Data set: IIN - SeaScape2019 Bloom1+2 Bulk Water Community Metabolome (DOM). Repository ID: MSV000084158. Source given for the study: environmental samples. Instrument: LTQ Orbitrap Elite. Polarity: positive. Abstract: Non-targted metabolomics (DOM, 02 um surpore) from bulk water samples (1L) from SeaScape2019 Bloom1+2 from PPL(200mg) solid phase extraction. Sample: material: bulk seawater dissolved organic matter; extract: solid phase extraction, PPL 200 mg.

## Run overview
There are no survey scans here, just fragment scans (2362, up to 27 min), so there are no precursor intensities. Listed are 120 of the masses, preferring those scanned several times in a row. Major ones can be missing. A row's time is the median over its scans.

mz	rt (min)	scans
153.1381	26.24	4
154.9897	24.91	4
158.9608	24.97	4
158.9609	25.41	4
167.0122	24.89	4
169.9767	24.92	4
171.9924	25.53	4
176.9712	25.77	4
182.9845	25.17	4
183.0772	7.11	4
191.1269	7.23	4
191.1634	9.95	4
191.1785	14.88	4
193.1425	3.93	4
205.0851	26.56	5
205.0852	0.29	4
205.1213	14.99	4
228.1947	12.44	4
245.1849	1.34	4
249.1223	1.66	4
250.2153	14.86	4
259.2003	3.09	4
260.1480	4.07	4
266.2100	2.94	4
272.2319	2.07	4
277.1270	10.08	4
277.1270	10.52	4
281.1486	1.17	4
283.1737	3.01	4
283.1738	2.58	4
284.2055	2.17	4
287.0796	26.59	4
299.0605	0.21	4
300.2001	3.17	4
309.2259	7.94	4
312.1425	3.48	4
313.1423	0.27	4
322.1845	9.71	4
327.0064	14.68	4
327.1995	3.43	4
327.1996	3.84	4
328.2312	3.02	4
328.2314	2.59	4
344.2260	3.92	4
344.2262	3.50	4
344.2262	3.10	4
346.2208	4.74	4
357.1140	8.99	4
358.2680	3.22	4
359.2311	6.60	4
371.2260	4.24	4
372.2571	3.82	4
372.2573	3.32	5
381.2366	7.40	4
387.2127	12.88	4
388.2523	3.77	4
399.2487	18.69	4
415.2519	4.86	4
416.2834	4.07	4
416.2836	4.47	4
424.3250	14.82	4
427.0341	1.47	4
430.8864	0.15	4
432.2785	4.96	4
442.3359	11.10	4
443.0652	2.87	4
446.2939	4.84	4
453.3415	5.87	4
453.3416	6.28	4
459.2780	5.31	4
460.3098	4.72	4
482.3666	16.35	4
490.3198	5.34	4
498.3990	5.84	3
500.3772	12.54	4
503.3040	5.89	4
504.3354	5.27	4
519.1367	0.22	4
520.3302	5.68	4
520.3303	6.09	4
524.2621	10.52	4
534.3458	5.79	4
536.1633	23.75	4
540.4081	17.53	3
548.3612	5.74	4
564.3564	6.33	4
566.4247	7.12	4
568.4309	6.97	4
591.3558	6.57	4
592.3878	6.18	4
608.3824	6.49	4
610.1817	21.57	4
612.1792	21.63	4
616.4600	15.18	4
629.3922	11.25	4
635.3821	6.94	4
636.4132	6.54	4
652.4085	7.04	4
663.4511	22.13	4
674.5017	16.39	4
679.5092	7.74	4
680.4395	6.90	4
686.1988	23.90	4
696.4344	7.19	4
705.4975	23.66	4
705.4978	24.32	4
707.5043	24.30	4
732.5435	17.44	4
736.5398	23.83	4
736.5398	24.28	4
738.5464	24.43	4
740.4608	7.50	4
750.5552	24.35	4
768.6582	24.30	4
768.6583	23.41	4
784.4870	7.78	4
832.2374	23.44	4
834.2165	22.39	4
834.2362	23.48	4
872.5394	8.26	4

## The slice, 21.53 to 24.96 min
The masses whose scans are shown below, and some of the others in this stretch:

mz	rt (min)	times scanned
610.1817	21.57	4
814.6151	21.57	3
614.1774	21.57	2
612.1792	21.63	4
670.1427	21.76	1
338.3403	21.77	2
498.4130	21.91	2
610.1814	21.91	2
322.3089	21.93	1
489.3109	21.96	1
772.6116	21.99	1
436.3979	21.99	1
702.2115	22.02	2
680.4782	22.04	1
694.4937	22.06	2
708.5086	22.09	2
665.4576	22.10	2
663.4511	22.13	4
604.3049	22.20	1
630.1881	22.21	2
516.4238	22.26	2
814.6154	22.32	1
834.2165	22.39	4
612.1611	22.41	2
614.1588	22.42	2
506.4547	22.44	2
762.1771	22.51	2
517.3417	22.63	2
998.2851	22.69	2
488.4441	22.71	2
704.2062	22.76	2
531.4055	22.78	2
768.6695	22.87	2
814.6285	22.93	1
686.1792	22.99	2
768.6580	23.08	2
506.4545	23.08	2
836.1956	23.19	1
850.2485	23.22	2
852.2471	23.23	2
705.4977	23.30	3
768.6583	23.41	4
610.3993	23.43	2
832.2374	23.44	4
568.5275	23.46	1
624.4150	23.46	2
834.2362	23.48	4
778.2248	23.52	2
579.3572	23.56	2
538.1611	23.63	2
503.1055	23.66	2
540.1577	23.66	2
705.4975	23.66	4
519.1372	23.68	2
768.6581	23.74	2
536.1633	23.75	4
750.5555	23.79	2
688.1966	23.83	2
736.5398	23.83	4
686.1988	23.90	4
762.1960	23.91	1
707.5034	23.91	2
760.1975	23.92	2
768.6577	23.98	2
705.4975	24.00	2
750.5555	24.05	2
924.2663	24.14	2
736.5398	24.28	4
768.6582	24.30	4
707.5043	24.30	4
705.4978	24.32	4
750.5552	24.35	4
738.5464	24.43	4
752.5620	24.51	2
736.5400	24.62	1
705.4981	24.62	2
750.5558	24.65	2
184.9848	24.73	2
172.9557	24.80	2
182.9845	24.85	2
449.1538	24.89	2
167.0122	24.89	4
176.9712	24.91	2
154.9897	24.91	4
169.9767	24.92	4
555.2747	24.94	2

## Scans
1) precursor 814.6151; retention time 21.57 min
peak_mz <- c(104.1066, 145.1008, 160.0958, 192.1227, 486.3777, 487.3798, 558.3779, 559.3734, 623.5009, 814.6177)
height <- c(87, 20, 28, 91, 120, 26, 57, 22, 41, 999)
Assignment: Fragments with one fitting formula: 145.1008 C11H13+, 104.1066 C5H14NO+.

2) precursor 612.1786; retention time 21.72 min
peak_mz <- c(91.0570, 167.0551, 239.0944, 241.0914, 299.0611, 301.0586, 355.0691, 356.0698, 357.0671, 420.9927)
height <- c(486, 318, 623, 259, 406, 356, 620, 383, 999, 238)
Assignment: Not annotated.

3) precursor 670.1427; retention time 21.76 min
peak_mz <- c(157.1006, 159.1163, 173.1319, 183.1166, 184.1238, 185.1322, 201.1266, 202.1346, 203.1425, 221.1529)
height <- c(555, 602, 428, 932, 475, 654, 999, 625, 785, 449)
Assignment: Fragments with one fitting formula: 173.1319 C13H17+, 159.1163 C12H15+, 157.1006 C12H13+.

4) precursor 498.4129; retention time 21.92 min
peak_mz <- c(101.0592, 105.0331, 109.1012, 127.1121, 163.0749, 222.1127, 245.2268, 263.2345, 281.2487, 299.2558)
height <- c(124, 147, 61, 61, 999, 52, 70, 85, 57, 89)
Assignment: Best ion formula, uncertain: C29H56NO5+.

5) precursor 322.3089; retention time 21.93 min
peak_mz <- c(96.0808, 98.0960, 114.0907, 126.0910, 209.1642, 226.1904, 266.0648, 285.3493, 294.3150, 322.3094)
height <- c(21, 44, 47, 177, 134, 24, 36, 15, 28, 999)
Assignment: Neutral losses: CO to 294.3150. Fragments with one fitting formula: 126.0910 C7H12NO+, 114.0907 C6H12NO+, 98.0960 C6H12N+, 96.0808 C6H10N+.

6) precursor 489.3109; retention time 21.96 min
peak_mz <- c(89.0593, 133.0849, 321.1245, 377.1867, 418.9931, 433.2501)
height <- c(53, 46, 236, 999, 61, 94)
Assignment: C29H46O4P+; most likely C29H45O4P as [M+H]+. No structure assigned.
Ranked candidates for C29H45O4P [M+H]+:
37% bis(2,4-ditert-butylphenyl) methyl phosphate, COP(=O)(Oc1ccc(C(C)(C)C)cc1C(C)(C)C)Oc1ccc(C(C)(C)C)cc1C(C)(C)C
63% other

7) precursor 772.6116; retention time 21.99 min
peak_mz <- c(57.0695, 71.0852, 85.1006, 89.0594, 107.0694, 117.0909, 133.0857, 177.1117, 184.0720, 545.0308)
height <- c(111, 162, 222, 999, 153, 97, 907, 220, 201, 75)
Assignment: Best ion formula, uncertain: C40H86NO12+.
Ranked candidates for C40H82O12 [M+NH4]+:
20% CCCCCCCCCCCCCCCCCCOCCOCCOCCOCCOCCOCCOCCOCCOCCOCCOCCO
8% CCCCCCCCCCOCCOCCOCCOCCOCCOCCOCCOCCOCCOCCOCCOCCCCCCCC
72% other

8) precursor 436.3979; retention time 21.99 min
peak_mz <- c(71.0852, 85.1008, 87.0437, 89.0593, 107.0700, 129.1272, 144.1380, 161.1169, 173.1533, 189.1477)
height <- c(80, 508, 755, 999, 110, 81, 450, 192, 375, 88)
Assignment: Best ion formula, uncertain: C24H54NO5+. The call may need more than this one scan.

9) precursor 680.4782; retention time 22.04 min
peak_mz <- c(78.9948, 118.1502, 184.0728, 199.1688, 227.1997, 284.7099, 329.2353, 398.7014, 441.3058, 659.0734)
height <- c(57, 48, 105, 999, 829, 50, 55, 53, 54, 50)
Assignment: Best ion formula, uncertain: C42H67NO4P+. Another ion of the same compound would help confirm this.

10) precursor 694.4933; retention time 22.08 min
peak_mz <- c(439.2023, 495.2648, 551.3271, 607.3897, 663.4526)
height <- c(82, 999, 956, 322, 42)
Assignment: Candidate ion formulas, none certain: C43H69NO4P+ 0.09.

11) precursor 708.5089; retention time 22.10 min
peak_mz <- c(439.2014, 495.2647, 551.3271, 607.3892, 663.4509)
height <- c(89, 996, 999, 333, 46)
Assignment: Candidate ion formulas, none certain: C44H71NO4P+ 0.09.

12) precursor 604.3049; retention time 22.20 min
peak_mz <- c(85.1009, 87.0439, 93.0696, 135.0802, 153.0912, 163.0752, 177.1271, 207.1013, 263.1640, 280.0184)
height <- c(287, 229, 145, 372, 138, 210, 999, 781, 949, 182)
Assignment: Fragments with one fitting formula: 153.0912 C9H13O2+, 135.0802 C9H11O+, 93.0696 C7H9+, 87.0439 C4H7O2+, 85.1009 C6H13+.

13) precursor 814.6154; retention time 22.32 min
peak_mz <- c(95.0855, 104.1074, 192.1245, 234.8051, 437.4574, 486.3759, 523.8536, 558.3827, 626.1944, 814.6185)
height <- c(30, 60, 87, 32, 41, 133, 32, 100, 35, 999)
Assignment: Fragments with one fitting formula: 95.0855 C7H11+.

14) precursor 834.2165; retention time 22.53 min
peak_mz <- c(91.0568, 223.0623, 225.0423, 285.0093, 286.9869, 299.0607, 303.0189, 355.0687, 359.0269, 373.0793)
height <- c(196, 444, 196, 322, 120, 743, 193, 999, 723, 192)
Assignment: Reads as siloxane background ion.

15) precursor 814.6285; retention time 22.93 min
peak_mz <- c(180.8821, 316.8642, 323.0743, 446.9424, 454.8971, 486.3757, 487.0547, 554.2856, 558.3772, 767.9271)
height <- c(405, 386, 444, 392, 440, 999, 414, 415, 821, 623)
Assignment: Best ion formula, uncertain: C46H89NO8P+.

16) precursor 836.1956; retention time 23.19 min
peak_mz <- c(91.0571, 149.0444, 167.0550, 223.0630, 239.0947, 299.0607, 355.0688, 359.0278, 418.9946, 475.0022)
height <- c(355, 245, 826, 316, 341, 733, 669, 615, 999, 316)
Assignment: Reads as siloxane background ion.

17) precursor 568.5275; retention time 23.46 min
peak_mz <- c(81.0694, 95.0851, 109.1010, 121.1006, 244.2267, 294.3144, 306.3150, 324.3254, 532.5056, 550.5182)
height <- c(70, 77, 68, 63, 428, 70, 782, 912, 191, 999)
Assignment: Neutral losses: H2O to 550.5182. A weak lead: Cer 35:1;O3, C35H69NO4, [M+H]+.

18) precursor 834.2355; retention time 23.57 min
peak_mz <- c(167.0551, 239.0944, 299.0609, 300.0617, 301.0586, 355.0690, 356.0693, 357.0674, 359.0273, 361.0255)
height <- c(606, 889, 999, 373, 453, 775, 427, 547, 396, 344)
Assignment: Not annotated.

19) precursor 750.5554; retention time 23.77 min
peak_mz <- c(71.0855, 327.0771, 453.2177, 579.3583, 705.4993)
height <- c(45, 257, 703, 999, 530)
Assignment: Neutral losses: C2H7N to 705.4993. Candidate ion formulas, none certain: C47H77NO4P+ 0.14.

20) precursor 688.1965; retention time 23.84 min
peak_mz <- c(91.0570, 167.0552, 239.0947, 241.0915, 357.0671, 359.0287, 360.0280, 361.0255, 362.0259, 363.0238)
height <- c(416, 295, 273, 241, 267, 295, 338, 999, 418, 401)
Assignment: No confident match or formula.

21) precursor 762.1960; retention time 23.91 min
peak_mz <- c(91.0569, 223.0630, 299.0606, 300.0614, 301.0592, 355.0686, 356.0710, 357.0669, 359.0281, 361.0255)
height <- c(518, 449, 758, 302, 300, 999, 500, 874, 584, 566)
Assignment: Reads as siloxane background ion.

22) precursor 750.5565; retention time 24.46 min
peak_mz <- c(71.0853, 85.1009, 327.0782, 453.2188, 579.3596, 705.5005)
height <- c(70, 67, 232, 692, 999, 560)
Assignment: Neutral losses: C2H7N to 705.5005. Fragments with one fitting formula: 85.1009 C6H13+, 71.0853 C5H11+.

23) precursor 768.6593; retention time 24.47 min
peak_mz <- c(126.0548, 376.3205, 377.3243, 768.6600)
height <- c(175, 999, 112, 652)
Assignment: Best ion formula, uncertain: C48H86N3O4+.

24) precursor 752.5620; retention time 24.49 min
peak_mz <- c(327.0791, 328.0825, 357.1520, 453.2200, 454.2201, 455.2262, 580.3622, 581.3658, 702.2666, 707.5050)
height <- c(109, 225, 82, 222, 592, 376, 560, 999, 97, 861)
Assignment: Neutral losses: C2H7N to 707.5050.

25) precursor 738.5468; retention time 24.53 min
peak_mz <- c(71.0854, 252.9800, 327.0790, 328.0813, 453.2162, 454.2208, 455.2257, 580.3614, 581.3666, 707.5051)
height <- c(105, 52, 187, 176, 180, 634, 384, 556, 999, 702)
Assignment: Neutral losses: CH5N to 707.5051. Fragments with one fitting formula: 71.0854 C5H11+.

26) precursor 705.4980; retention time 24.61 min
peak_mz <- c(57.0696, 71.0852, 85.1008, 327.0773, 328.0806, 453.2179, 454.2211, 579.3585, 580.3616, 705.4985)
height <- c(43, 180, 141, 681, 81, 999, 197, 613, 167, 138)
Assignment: C45H70O4P+; most likely C45H69O4P as [M+H]+. No structure assigned. Likely class: Organic phosphoric acids and derivatives.
Ranked candidates for C45H69O4P [M+H]+:
9% tris(4-nonylphenyl) phosphate, CCCCCCCCCc1ccc(OP(=O)(Oc2ccc(CCCCCCCCC)cc2)Oc2ccc(CCCCCCCCC)cc2)cc1
8% tris(2-nonylphenyl) phosphate, CCCCCCCCCc1ccccc1OP(=O)(Oc1ccccc1CCCCCCCCC)Oc1ccccc1CCCCCCCCC
4% tris[2-(7-methyloctyl)phenyl] phosphate, CC(C)CCCCCCc1ccccc1OP(=O)(Oc1ccccc1CCCCCCC(C)C)Oc1ccccc1CCCCCCC(C)C
79% other

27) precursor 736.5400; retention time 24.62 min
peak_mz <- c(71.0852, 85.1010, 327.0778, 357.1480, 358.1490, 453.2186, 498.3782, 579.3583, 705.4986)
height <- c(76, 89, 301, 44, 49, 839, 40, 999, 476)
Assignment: Neutral losses: CH5N to 705.4986. Fragments with one fitting formula: 85.1010 C6H13+, 71.0852 C5H11+.

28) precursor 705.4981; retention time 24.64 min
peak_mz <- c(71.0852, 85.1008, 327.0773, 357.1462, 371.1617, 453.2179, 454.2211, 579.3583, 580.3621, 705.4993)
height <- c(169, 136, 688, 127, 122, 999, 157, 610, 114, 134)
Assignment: Best ion formula, uncertain: C45H70O4P+.
Ranked candidates for C45H69O4P [M+H]+:
22% tris(2-nonylphenyl) phosphate, CCCCCCCCCc1ccccc1OP(=O)(Oc1ccccc1CCCCCCCCC)Oc1ccccc1CCCCCCCCC
9% tris(4-nonylphenyl) phosphate, CCCCCCCCCc1ccc(OP(=O)(Oc2ccc(CCCCCCCCC)cc2)Oc2ccc(CCCCCCCCC)cc2)cc1
7% tris[2-(7-methyloctyl)phenyl] phosphate, CC(C)CCCCCCc1ccccc1OP(=O)(Oc1ccccc1CCCCCCC(C)C)Oc1ccccc1CCCCCCC(C)C
3% CC(C)CCCCCCc1ccc(OP(=O)(Oc2ccc(CCCCCCC(C)C)cc2)Oc2ccc(CCCCCCC(C)C)cc2)cc1 (in silico)
59% other

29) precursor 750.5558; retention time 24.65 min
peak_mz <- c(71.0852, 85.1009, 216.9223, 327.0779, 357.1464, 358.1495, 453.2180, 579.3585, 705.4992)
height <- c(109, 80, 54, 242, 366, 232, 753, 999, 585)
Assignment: Neutral losses: C2H7N to 705.4992. Fragments with one fitting formula: 85.1009 C6H13+, 71.0852 C5H11+.

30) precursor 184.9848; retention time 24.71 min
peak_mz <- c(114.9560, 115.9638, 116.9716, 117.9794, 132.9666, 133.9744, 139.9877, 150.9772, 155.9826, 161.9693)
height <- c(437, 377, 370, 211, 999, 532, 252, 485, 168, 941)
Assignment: Reads as inorganic or metal-containing ion.

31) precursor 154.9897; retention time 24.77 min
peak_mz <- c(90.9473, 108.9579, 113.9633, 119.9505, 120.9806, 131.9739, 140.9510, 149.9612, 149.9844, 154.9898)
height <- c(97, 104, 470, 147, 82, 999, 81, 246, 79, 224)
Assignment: Reads as inorganic or metal-containing ion.

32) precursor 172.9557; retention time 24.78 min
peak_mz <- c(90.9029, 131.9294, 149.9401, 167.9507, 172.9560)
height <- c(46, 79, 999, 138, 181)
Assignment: Reads as inorganic or metal-containing ion.

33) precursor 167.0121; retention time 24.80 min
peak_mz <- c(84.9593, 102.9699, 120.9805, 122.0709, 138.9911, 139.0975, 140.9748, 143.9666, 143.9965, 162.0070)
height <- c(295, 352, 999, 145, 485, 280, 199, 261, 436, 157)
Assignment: Reads as inorganic or metal-containing ion. A better scan would help confirm this.

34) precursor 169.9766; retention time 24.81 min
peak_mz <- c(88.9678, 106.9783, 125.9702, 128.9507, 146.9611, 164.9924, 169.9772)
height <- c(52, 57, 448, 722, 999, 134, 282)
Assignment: Reads as inorganic or metal-containing ion.

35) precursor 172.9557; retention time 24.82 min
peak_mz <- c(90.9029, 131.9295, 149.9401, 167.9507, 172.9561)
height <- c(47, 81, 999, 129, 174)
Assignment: Reads as inorganic or metal-containing ion.

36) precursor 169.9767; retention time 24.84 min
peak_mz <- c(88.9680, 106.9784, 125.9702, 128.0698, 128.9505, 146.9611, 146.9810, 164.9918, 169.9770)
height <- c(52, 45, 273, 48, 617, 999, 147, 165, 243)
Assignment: Reads as inorganic or metal-containing ion.

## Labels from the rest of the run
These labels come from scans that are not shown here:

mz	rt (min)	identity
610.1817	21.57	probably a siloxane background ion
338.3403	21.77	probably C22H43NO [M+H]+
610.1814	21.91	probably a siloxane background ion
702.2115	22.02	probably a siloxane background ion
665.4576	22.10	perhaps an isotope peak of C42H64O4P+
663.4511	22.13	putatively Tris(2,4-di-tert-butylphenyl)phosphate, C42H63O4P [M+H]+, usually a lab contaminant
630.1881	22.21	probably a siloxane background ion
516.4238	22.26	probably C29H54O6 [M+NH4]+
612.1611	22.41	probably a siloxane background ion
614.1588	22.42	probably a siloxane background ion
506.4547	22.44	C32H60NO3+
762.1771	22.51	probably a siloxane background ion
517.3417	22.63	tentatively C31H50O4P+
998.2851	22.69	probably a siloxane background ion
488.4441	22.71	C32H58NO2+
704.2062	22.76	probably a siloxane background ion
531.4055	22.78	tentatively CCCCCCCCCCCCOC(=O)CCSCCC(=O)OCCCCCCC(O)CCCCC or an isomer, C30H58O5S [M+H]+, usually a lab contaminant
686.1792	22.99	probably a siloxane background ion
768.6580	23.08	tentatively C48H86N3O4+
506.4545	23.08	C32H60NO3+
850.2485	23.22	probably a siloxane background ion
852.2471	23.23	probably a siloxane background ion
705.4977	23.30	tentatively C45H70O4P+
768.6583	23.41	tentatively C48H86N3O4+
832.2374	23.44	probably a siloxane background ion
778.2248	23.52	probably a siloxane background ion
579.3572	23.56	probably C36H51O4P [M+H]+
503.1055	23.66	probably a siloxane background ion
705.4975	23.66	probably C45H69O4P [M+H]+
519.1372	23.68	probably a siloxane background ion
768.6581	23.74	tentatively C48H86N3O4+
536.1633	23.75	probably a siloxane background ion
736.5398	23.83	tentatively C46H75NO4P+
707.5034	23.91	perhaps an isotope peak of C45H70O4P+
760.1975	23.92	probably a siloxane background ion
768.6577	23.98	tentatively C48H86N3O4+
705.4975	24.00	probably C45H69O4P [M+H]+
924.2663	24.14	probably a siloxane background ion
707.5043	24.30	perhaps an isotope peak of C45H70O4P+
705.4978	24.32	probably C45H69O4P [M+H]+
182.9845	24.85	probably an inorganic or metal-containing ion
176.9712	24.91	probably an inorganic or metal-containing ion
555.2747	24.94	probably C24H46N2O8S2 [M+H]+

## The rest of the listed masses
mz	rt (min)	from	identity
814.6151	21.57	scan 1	unknown
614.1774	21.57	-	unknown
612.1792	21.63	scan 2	unknown
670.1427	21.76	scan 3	unknown
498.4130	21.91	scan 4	tentatively C29H56NO5+
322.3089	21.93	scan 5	unknown
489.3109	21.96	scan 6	probably C29H45O4P [M+H]+
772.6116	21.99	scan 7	tentatively C40H86NO12+
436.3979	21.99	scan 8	tentatively C24H54NO5+
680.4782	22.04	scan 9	tentatively C42H67NO4P+
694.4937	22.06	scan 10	unknown
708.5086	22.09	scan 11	unknown
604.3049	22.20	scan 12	unknown
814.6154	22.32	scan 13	unknown
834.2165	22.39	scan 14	probably a siloxane background ion
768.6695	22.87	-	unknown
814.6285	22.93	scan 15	tentatively C46H89NO8P+
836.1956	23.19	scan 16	probably a siloxane background ion
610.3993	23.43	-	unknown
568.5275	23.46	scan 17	tentatively Cer 35:1;O3, C35H69NO4 [M+H]+
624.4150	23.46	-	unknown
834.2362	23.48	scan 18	unknown
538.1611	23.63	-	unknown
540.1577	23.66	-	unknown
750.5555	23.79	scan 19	unknown
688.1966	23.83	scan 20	unknown
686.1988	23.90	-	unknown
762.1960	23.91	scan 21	probably a siloxane background ion
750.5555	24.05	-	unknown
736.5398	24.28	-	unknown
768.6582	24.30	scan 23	tentatively C48H86N3O4+
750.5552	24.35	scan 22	unknown
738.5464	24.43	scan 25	unknown
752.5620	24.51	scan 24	unknown
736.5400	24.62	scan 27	unknown
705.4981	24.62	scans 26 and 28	probably C45H69O4P [M+H]+
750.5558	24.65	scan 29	unknown
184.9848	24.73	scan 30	probably an inorganic or metal-containing ion
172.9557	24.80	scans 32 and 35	probably an inorganic or metal-containing ion
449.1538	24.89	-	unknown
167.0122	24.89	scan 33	probably an inorganic or metal-containing ion
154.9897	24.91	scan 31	probably an inorganic or metal-containing ion
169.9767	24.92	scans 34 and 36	probably an inorganic or metal-containing ion